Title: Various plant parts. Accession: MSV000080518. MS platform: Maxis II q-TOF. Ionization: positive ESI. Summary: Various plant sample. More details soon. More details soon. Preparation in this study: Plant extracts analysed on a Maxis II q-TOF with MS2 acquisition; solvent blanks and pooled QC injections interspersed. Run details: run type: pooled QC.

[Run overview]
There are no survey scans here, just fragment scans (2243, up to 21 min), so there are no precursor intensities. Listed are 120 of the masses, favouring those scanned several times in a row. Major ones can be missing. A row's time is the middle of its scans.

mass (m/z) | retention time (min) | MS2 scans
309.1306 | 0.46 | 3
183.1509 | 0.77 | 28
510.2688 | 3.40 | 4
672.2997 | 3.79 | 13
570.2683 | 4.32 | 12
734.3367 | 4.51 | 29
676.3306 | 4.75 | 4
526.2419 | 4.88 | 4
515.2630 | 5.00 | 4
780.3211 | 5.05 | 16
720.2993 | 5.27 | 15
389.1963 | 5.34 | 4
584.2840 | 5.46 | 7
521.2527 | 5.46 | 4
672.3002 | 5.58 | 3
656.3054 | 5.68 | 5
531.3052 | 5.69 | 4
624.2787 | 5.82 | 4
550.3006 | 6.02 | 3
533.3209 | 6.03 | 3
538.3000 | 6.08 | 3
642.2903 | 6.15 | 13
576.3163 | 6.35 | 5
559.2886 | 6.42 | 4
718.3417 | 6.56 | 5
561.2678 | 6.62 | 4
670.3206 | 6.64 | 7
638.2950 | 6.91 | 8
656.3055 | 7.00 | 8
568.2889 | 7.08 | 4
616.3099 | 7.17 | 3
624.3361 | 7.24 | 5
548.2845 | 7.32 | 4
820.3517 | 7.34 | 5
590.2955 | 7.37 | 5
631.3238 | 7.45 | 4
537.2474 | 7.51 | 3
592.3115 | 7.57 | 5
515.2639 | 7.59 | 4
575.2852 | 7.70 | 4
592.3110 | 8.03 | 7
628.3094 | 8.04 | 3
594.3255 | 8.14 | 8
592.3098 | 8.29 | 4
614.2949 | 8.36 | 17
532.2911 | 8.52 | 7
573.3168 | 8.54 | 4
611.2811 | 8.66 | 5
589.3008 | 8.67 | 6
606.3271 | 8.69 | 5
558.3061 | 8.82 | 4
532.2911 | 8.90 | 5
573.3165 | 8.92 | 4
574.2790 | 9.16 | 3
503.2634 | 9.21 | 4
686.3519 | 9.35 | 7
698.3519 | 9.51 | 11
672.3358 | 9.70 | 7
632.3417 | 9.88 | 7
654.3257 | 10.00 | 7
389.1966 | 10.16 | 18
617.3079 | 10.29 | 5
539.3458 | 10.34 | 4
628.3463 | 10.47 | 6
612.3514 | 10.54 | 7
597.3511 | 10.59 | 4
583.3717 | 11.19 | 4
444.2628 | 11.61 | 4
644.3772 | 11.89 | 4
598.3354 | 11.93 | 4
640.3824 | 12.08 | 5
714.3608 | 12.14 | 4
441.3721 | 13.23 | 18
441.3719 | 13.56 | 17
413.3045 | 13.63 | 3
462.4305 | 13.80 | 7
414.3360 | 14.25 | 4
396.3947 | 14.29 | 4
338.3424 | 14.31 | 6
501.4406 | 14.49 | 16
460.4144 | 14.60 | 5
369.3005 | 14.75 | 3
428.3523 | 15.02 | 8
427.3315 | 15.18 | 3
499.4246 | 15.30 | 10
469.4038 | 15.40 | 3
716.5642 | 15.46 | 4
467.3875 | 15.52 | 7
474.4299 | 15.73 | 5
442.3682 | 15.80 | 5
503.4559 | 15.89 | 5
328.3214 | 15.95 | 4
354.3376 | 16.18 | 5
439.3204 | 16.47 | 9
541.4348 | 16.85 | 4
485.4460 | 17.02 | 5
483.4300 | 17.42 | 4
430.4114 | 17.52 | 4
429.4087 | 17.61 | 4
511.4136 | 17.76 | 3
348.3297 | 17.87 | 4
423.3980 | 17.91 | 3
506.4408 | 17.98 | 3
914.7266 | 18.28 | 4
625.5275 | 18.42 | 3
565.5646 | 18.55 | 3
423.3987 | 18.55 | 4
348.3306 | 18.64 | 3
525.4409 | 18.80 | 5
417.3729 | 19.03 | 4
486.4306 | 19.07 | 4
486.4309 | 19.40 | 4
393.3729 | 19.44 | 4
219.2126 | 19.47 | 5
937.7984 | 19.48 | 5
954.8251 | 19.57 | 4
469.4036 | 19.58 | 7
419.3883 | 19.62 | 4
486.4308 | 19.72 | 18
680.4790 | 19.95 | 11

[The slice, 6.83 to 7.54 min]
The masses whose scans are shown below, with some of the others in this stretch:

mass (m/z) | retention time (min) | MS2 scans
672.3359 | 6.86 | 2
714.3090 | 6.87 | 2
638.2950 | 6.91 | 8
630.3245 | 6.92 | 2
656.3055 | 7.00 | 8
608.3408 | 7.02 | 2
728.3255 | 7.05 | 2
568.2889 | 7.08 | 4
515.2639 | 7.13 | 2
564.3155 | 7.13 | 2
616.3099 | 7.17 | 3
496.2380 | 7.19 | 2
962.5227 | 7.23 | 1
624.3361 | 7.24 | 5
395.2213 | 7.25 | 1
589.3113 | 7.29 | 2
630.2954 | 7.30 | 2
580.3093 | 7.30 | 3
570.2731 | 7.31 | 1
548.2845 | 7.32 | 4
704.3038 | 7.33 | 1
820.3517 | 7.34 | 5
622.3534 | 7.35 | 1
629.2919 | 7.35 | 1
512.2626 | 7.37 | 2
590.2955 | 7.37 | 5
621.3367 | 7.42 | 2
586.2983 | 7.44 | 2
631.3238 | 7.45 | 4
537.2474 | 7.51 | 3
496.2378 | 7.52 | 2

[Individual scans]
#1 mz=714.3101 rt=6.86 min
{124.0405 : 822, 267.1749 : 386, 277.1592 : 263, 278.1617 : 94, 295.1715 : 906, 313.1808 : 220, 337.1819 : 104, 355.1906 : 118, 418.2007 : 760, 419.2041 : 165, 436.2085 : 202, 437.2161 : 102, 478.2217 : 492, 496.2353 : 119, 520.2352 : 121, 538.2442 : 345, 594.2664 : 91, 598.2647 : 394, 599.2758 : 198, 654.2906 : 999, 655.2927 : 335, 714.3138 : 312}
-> Ion C37H48NO13+, likely [M+H]+ of C37H47NO13; structure open. Confidence 0.95.
Peak formulas, by exact mass:
124.0405 = C6H6NO2+
267.1749 = C19H23O+
277.1592 = C20H21O+
313.1808 = C20H25O3+
355.1906 = C22H27O4+
418.2007 = C26H28NO4+
436.2085 = C26H30NO5+
437.2161 = C23H33O8+
594.2664 = C33H40NO9+
598.2647 = C32H40NO10+
599.2758 = C29H43O13+
654.2906 = C35H44NO11+
714.3138 = precursor

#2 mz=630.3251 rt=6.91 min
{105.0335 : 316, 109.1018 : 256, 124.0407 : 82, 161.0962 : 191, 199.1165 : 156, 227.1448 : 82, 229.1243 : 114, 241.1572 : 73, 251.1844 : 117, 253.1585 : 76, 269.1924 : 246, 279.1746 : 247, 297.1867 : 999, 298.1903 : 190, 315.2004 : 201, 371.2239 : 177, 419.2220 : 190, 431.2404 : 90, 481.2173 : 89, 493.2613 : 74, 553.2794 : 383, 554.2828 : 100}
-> The ion is C34H48NO10+. Confidence 0.99.
Peak formulas, by exact mass:
105.0335 = C7H5O+
109.1018 = C8H13+
161.0962 = C11H13O+
227.1448 = C16H19O+
229.1243 = C15H17O2+
241.1572 = C17H21O+
251.1844 = C12H27O5+
253.1585 = C18H21O+
269.1924 = C19H25O+
279.1746 = C20H23O+
431.2404 = C25H35O6+
481.2173 = C28H33O7+
493.2613 = C30H37O6+
553.2794 = C32H41O8+

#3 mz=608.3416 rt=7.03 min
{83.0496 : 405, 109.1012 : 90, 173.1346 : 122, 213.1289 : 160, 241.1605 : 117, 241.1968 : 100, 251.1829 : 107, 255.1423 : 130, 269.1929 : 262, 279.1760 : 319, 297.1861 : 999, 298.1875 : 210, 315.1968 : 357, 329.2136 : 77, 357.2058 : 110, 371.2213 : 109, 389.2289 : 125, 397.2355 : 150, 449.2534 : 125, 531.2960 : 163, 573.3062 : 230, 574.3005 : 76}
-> Ion C32H50NO10+, likely [M+NH4]+ of C32H46O10; structure open. Confidence 0.98.
Peak formulas, by exact mass:
83.0496 = C5H7O+
109.1012 = C8H13+
213.1289 = C15H17O+
241.1605 = C17H21O+
241.1968 = C18H25+
251.1829 = C12H27O5+
255.1423 = C10H23O7+
279.1760 = C20H23O+
297.1861 = C20H25O2+
315.1968 = C20H27O3+
357.2058 = C22H29O4+
371.2213 = C23H31O4+
389.2289 = C23H33O5+
397.2355 = C25H33O4+
449.2534 = C25H37O7+
531.2960 = C30H43O8+
573.3062 = C32H45O9+
574.3005 = C31H44NO9+

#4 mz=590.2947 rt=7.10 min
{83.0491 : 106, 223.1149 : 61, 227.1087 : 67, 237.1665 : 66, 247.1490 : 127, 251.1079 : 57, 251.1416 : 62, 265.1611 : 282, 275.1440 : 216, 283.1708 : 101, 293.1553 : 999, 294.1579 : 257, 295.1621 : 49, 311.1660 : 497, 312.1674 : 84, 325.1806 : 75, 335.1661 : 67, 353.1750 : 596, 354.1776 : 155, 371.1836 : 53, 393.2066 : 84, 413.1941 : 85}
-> The ion is C31H44NO10+. Confidence 0.93.
Peak formulas, by exact mass:
83.0491 = C5H7O+
223.1149 = C9H19O6+
227.1087 = C15H15O2+
237.1665 = C11H25O5+
247.1490 = C19H19+
251.1079 = C17H15O2+
251.1416 = C18H19O+
275.1440 = C20H19O+
283.1708 = C19H23O2+
293.1553 = C20H21O2+
325.1806 = C21H25O3+
353.1750 = C22H25O4+
371.1836 = C22H27O5+
413.1941 = C24H29O6+

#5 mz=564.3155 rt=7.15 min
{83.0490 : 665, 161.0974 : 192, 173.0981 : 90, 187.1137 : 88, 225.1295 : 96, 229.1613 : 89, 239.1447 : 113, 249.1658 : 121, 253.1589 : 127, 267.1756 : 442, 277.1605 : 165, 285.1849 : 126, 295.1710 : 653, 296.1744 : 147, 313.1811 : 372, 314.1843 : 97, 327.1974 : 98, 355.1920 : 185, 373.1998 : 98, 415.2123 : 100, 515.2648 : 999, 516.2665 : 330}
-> Ion C30H46NO9+, likely [M+NH4]+ of C30H42O9; structure open. Confidence 0.99. Class: Prenol lipids.
Peak formulas, by exact mass:
83.0490 = C5H7O+
161.0974 = C11H13O+
225.1295 = C16H17O+
239.1447 = C17H19O+
249.1658 = C19H21+
253.1589 = C18H21O+
267.1756 = C19H23O+
277.1605 = C20H21O+
285.1849 = C19H25O2+
313.1811 = C20H25O3+
373.1998 = C22H29O5+
415.2123 = C24H31O6+
515.2648 = C29H39O8+
Structure candidates for C30H42O9 [M+NH4]+, most likely first:
CC=C(C)C(=O)OC1C(C)=CC23OC2(CC(C)C3OC(C)=O)C(=O)C(C)C(OC(C)=O)C2C(C1OC)C2(C)C, p=12%
CC=C(C)C(=O)OC1C(C)C(=O)C23CC(C)C(OC(C)=O)C2(C=C(C)C(OC(C)=O)C(OC)C2C1C2(C)C)O3 (in silico), p=5%
none of these, p=83%

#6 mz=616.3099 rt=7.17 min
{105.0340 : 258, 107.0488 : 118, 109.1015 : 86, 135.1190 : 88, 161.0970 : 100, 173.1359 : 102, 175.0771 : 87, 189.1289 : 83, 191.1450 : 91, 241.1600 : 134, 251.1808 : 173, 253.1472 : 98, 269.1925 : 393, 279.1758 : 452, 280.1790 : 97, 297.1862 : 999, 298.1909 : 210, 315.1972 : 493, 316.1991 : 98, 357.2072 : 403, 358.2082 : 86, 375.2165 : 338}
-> The ion is C33H46NO10+. Confidence 0.91.
Peak formulas, by exact mass:
105.0340 = C7H5O+
107.0488 = C7H7O+
109.1015 = C8H13+
161.0970 = C11H13O+
189.1289 = C13H17O+
241.1600 = C17H21O+
251.1808 = C19H23+
269.1925 = C19H25O+
279.1758 = C20H23O+
297.1862 = C20H25O2+
375.2165 = C22H31O5+

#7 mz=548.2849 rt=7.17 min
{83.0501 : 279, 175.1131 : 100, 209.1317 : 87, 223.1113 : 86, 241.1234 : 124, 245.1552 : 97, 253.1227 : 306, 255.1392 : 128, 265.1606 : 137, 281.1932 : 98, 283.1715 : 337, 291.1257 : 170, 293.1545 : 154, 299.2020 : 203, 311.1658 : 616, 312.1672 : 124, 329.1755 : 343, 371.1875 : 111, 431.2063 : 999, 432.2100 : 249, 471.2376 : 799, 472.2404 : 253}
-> Ion C29H42NO9+, likely [M+NH4]+ of C29H38O9; structure open. Confidence 0.94.
Peak formulas, by exact mass:
83.0501 = C5H7O+
175.1131 = C12H15O+
209.1317 = C16H17+
223.1113 = C16H15O+
241.1234 = C16H17O2+
245.1552 = C16H21O2+
253.1227 = C17H17O2+
255.1392 = C17H19O2+
265.1606 = C19H21O+
281.1932 = C13H29O6+
293.1545 = C20H21O2+
299.2020 = C20H27O2+
329.1755 = C20H25O4+
371.1875 = C22H27O5+
431.2063 = C24H31O7+
471.2376 = C27H35O7+
Structure candidates for C29H38O9 [M+NH4]+, most likely first:
CC=C(C)C(=O)OC1C(OC(C)=O)C(C)=CC23OC2(CC(C)C3=O)C(=O)C(C)C(OC(C)=O)C2C1C2(C)C, p=14%
none of these, p=86%

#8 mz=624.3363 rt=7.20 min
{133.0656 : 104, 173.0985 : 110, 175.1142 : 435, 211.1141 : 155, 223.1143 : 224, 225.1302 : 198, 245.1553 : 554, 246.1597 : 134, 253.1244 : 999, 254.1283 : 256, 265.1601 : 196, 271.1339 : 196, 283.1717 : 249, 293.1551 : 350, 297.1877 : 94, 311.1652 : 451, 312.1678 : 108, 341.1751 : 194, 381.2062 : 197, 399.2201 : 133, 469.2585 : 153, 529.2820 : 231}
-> Ion C32H50NO11+, likely [M+NH4]+ of C32H46O11; structure open. Confidence 0.91.
Peak formulas, by exact mass:
133.0656 = C9H9O+
225.1302 = C9H21O6+
245.1553 = C16H21O2+
253.1244 = C17H17O2+
265.1601 = C19H21O+
271.1339 = C17H19O3+
293.1551 = C20H21O2+
311.1652 = C20H23O3+
341.1751 = C21H25O4+
469.2585 = C21H41O11+
529.2820 = C30H41O8+

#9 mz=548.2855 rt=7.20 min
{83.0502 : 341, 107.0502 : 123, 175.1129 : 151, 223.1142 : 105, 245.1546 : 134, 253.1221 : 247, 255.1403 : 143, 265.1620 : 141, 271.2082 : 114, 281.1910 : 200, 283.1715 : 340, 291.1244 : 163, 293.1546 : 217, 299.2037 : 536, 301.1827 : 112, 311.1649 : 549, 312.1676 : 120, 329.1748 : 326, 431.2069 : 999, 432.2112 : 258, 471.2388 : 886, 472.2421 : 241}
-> Ion C29H42NO9+, likely [M+NH4]+ of C29H38O9; structure open. Confidence 0.93.
Peak formulas, by exact mass:
83.0502 = C5H7O+
107.0502 = C7H7O+
175.1129 = C12H15O+
245.1546 = C16H21O2+
253.1221 = C17H17O2+
265.1620 = C12H25O6+
271.2082 = C19H27O+
281.1910 = C20H25O+
293.1546 = C20H21O2+
311.1649 = C20H23O3+
329.1748 = C20H25O4+
431.2069 = C24H31O7+
471.2388 = C27H35O7+
Structure candidates for C29H38O9 [M+NH4]+, most likely first:
CC=C(C)C(=O)OC1C(OC(C)=O)C(C)=CC23OC2(CC(C)C3=O)C(=O)C(C)C(OC(C)=O)C2C1C2(C)C, p=14%
none of these, p=86%

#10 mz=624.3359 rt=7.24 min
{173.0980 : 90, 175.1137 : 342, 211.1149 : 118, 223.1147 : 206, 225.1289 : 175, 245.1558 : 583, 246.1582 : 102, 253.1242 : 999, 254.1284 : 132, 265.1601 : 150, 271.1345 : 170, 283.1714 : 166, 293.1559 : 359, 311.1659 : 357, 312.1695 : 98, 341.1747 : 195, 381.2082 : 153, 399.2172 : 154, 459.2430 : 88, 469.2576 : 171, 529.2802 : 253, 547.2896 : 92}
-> The ion is C32H50NO11+. Confidence 0.91.
Peak formulas, by exact mass:
211.1149 = C8H19O6+
223.1147 = C9H19O6+
225.1289 = C16H17O+
245.1558 = C16H21O2+
253.1242 = C17H17O2+
265.1601 = C19H21O+
341.1747 = C21H25O4+
381.2082 = C17H33O9+
529.2802 = C30H41O8+
547.2896 = C30H43O9+

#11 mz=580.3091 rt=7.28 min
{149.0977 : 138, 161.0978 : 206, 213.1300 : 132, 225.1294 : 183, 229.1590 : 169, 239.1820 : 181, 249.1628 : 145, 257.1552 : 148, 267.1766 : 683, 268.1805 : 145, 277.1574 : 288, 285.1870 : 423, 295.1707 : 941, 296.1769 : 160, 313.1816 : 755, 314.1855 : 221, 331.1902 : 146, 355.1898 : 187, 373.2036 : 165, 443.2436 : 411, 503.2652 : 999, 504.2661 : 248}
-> Best ion formula, uncertain: C30H46NO10+. A better scan would help confirm this. Confidence 0.79.
Peak formulas, by exact mass:
225.1294 = C16H17O+
229.1590 = C16H21O+
249.1628 = C19H21+
257.1552 = C17H21O2+
277.1574 = C20H21O+
285.1870 = C19H25O2+
295.1707 = C20H23O2+
331.1902 = C20H27O4+
355.1898 = C22H27O4+
443.2436 = C26H35O6+
503.2652 = C28H39O8+

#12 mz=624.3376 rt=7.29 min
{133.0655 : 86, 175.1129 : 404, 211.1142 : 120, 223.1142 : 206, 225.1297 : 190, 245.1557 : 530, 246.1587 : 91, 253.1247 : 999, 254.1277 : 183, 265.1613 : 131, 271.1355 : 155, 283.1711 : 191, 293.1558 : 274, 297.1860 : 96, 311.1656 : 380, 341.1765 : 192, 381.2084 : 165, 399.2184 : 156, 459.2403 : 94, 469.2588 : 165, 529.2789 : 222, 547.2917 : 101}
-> Ion C32H50NO11+, likely [M+NH4]+ of C32H46O11; structure open. Confidence 0.91.
Peak formulas, by exact mass:
133.0655 = C9H9O+
175.1129 = C12H15O+
245.1557 = C16H21O2+
283.1711 = C19H23O2+
297.1860 = C20H25O2+
311.1656 = C20H23O3+
381.2084 = C17H33O9+
459.2403 = C26H35O7+
469.2588 = C21H41O11+
529.2789 = C30H41O8+
547.2917 = C30H43O9+

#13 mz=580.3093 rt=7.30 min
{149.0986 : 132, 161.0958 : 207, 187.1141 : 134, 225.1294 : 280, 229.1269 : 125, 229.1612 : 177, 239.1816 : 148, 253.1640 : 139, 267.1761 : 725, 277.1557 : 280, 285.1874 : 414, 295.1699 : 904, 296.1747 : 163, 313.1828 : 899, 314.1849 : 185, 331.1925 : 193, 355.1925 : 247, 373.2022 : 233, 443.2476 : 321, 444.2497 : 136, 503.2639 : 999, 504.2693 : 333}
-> The ion is C30H46NO10+. Confidence 1.00.
Peak formulas, by exact mass:
161.0958 = C11H13O+
225.1294 = C16H17O+
239.1816 = C18H23+
253.1640 = C11H25O6+
267.1761 = C19H23O+
277.1557 = C20H21O+
285.1874 = C19H25O2+
295.1699 = C20H23O2+
331.1925 = C20H27O4+
503.2639 = C28H39O8+

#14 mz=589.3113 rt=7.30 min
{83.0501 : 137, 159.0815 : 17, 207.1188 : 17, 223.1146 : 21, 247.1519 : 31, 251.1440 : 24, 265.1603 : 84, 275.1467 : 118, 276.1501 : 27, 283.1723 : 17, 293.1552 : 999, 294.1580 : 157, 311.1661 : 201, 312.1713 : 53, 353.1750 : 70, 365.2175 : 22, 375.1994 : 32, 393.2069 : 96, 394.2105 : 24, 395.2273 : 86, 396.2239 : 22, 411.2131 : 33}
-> The ion is C31H45N2O9+. This ion alone may not settle the call. Confidence 0.93.
Peak formulas, by exact mass:
83.0501 = C5H7O+
265.1603 = C19H21O+
275.1467 = C13H23O6+
293.1552 = C20H21O2+
353.1750 = C22H25O4+
395.2273 = C18H35O9+

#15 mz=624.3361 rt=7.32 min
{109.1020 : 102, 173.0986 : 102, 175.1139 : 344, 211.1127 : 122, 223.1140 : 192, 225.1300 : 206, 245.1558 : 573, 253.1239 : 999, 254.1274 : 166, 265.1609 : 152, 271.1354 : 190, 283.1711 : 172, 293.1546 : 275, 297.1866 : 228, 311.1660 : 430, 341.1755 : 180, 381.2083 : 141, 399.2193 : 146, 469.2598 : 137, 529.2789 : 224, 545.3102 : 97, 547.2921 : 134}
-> The ion is C32H50NO11+. Confidence 0.91.
Peak formulas, by exact mass:
109.1020 = C8H13+
211.1127 = C15H15O+
245.1558 = C16H21O2+
253.1239 = C17H17O2+
283.1711 = C19H23O2+
293.1546 = C20H21O2+
297.1866 = C20H25O2+
341.1755 = C21H25O4+
381.2083 = C17H33O9+
469.2598 = C21H41O11+
529.2789 = C30H41O8+
545.3102 = C31H45O8+
547.2921 = C30H43O9+

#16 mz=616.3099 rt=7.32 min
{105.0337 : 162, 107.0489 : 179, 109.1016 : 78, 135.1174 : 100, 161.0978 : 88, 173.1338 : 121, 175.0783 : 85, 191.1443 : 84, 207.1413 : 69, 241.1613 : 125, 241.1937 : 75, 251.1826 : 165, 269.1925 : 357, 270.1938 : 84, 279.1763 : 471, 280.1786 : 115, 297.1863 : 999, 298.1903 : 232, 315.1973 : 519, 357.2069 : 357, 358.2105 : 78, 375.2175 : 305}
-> The ion is C33H46NO10+. Confidence 0.91.
Peak formulas, by exact mass:
105.0337 = C7H5O+
107.0489 = C7H7O+
109.1016 = C8H13+
135.1174 = C10H15+
173.1338 = C13H17+
191.1443 = C13H19O+
241.1937 = C18H25+
251.1826 = C12H27O5+
269.1925 = C19H25O+
297.1863 = C20H25O2+
375.2175 = C22H31O5+

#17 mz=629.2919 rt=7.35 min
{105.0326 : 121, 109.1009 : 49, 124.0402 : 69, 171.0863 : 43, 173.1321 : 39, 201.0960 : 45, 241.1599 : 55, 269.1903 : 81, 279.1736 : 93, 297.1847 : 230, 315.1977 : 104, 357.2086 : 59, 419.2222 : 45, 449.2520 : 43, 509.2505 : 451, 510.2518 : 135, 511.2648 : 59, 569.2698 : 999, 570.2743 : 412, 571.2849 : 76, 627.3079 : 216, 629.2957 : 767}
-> Ion C32H46NaO11+, likely [M+Na]+ of C32H46O11; structure open. Confidence 0.82.
Peak formulas, by exact mass:
109.1009 = C8H13+
241.1599 = C17H21O+
269.1903 = C19H25O+
315.1977 = C20H27O3+
569.2698 = C30H42NaO9+
629.2957 = precursor

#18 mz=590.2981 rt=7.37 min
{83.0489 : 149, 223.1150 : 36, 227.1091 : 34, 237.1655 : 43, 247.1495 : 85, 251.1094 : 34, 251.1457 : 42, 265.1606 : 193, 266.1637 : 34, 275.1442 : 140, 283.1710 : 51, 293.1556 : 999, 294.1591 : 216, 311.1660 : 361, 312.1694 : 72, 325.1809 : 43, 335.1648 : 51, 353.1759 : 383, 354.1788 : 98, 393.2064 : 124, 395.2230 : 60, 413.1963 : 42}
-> The ion is C31H44NO10+. Confidence 0.93. Class: Prenol lipids.
Peak formulas, by exact mass:
83.0489 = C5H7O+
237.1655 = C18H21+
247.1495 = C19H19+
251.1457 = C11H23O6+
265.1606 = C19H21O+
275.1442 = C20H19O+
283.1710 = C19H23O2+
325.1809 = C21H25O3+
335.1648 = C22H23O3+
393.2064 = C25H29O4+
413.1963 = C24H29O6+

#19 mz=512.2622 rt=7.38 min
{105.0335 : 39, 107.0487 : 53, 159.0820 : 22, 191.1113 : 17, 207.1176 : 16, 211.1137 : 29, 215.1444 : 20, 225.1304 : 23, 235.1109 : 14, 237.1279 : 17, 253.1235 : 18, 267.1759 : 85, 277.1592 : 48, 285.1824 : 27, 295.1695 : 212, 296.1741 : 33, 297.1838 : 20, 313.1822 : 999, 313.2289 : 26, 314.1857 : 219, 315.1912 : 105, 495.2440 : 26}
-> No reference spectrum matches. Formula candidates: C29H38NO7+, score 0.22.

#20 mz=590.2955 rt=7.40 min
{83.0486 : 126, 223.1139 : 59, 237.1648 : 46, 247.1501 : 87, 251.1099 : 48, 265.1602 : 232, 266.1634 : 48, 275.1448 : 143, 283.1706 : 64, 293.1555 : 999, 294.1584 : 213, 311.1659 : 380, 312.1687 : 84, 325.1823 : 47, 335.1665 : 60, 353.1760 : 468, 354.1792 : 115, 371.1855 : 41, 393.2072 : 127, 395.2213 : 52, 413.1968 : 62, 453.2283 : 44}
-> The ion is C31H44NO10+. Confidence 0.93.
Peak formulas, by exact mass:
83.0486 = C5H7O+
223.1139 = C16H15O+
237.1648 = C18H21+
247.1501 = C19H19+
251.1099 = C10H19O7+
265.1602 = C19H21O+
275.1448 = C20H19O+
283.1706 = C19H23O2+
371.1855 = C22H27O5+
395.2213 = C25H31O4+
413.1968 = C24H29O6+
453.2283 = C27H33O6+

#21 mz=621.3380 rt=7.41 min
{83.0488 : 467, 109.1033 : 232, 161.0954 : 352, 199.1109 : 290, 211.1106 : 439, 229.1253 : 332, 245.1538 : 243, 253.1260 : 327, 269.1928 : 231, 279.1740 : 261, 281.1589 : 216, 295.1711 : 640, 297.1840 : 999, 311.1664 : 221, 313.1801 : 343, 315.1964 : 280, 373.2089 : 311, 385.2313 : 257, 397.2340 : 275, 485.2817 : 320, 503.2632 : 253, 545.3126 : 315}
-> The ion is C32H49N2O10+. This ion alone may not settle the call. Confidence 0.96.
Peak formulas, by exact mass:
83.0488 = C5H7O+
161.0954 = C11H13O+
199.1109 = C14H15O+
211.1106 = C15H15O+
245.1538 = C16H21O2+
253.1260 = C10H21O7+
279.1740 = C20H23O+
281.1589 = C12H25O7+
297.1840 = C20H25O2+
313.1801 = C20H25O3+
315.1964 = C20H27O3+
385.2313 = C19H33N2O6+
545.3126 = C31H45O8+

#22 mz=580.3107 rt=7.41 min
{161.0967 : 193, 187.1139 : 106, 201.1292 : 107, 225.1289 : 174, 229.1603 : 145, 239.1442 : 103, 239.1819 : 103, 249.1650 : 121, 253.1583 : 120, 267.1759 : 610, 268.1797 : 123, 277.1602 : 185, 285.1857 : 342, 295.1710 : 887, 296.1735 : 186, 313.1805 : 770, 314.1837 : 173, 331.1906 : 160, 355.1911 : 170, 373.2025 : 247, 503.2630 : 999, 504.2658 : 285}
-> Ion C30H46NO10+, likely [M+NH4]+ of C30H42O10; structure open. Confidence 1.00.
Peak formulas, by exact mass:
161.0967 = C11H13O+
201.1292 = C14H17O+
225.1289 = C16H17O+
229.1603 = C16H21O+
239.1442 = C17H19O+
249.1650 = C19H21+
253.1583 = C18H21O+
267.1759 = C19H23O+
277.1602 = C20H21O+
285.1857 = C19H25O2+
313.1805 = C20H25O3+
331.1906 = C20H27O4+
355.1911 = C22H27O4+
503.2630 = C28H39O8+

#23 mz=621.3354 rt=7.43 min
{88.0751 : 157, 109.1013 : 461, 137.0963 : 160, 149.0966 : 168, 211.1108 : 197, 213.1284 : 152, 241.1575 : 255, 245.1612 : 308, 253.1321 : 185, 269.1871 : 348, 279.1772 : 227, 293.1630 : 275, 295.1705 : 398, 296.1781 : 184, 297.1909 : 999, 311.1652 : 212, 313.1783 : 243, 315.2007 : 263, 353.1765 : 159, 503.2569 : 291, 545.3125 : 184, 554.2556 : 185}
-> Best ion formula, uncertain: C32H49N2O10+. This ion alone may not settle the call. Confidence 0.60.
Peak formulas, by exact mass:
88.0751 = C4H10NO+
109.1013 = C8H13+
137.0963 = C9H13O+
149.0966 = C10H13O+
211.1108 = C15H15O+
213.1284 = C15H17O+
241.1575 = C17H21O+
253.1321 = C16H17N2O+
279.1772 = C13H27O6+
293.1630 = C19H21N2O+
295.1705 = C20H23O2+
297.1909 = C13H29O7+
311.1652 = C20H23O3+
545.3125 = C31H45O8+

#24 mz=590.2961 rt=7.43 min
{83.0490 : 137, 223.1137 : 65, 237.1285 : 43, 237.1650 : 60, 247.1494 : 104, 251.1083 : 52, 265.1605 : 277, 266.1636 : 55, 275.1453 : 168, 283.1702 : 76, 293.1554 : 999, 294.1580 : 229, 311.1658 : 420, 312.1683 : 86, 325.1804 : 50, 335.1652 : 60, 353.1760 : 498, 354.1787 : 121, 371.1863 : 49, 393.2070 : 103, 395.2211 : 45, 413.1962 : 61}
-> Ion C31H44NO10+, likely [M+NH4]+ of C31H40O10; structure open. Confidence 0.93. Class: Prenol lipids.
Peak formulas, by exact mass:
83.0490 = C5H7O+
223.1137 = C16H15O+
237.1285 = C17H17O+
237.1650 = C18H21+
247.1494 = C19H19+
251.1083 = C17H15O2+
265.1605 = C19H21O+
283.1702 = C19H23O2+
325.1804 = C21H25O3+
335.1652 = C22H23O3+
395.2211 = C25H31O4+
413.1962 = C24H29O6+

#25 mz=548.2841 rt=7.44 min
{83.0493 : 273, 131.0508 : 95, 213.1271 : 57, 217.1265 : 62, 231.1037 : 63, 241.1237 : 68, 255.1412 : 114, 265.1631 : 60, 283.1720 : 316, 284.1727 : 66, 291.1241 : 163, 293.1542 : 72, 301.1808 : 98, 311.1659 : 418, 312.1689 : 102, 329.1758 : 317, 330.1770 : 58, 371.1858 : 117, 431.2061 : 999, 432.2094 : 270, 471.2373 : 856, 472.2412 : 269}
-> Ion C29H42NO9+, likely [M+NH4]+ of C29H38O9; structure open. Confidence 0.98.
Peak formulas, by exact mass:
83.0493 = C5H7O+
213.1271 = C15H17O+
241.1237 = C16H17O2+
255.1412 = C10H23O7+
265.1631 = C12H25O6+
291.1241 = C16H19O5+
293.1542 = C20H21O2+
301.1808 = C19H25O3+
329.1758 = C20H25O4+
371.1858 = C22H27O5+
431.2061 = C24H31O7+
471.2373 = C27H35O7+
Structure candidates for C29H38O9 [M+NH4]+, most likely first:
CC=C(C)C(=O)OC1C(OC(C)=O)C(C)=CC23OC2(CC(C)C3=O)C(=O)C(C)C(OC(C)=O)C2C1C2(C)C, p=14%
none of these, p=86%

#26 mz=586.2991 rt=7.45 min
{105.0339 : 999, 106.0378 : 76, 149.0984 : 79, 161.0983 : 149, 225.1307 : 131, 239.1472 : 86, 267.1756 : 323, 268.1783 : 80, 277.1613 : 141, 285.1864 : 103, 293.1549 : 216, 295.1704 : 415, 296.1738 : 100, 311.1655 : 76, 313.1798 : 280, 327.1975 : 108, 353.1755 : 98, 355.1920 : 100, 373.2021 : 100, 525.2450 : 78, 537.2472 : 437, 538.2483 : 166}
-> Ion C32H44NO9+, likely [M+NH4]+ of C32H40O9; structure open. Confidence 0.99.
Peak formulas, by exact mass:
105.0339 = C7H5O+
225.1307 = C9H21O6+
239.1472 = C10H23O6+
267.1756 = C19H23O+
285.1864 = C19H25O2+
293.1549 = C20H21O2+
295.1704 = C20H23O2+
311.1655 = C20H23O3+
313.1798 = C20H25O3+
353.1755 = C22H25O4+
373.2021 = C22H29O5+
525.2450 = C30H37O8+
537.2472 = C31H37O8+

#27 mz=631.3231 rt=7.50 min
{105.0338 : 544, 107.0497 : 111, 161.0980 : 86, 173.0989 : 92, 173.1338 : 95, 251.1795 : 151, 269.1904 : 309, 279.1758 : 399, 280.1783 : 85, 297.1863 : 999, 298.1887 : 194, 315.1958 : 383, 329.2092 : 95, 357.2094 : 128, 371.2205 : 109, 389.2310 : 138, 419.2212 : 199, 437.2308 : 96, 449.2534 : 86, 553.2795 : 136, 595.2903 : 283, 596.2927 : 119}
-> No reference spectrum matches. No confident formula. Losses from the precursor: C6H6 to 553.2795.

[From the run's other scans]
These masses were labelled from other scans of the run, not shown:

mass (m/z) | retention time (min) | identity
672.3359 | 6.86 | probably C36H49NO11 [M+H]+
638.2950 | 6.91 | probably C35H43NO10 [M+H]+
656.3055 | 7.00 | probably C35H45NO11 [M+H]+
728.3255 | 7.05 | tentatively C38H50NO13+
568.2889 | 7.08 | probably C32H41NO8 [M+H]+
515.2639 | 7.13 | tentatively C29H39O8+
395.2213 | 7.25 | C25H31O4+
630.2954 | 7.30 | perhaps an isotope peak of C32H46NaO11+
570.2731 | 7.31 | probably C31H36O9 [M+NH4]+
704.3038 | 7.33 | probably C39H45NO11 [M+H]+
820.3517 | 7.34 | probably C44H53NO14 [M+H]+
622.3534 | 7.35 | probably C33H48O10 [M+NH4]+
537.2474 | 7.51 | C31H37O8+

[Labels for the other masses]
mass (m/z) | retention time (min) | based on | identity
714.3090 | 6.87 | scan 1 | probably C37H47NO13 [M+H]+
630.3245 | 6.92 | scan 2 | C34H48NO10+
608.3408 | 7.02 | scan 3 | probably C32H46O10 [M+NH4]+
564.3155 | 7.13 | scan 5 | probably C30H42O9 [M+NH4]+
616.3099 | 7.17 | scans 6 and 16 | C33H46NO10+
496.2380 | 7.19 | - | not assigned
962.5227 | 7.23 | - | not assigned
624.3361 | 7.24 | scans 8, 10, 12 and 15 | probably C32H46O11 [M+NH4]+
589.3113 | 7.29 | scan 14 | probably C31H45N2O9+
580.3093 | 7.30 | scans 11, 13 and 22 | probably C30H42O10 [M+NH4]+
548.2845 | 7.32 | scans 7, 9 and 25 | probably C29H38O9 [M+NH4]+
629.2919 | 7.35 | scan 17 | probably C32H46O11 [M+Na]+
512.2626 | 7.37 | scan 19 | not assigned
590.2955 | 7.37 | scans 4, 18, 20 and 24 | probably C31H40O10 [M+NH4]+
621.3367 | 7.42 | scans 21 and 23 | probably C32H49N2O10+
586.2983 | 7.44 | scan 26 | probably C32H40O9 [M+NH4]+
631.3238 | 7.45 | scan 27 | not assigned
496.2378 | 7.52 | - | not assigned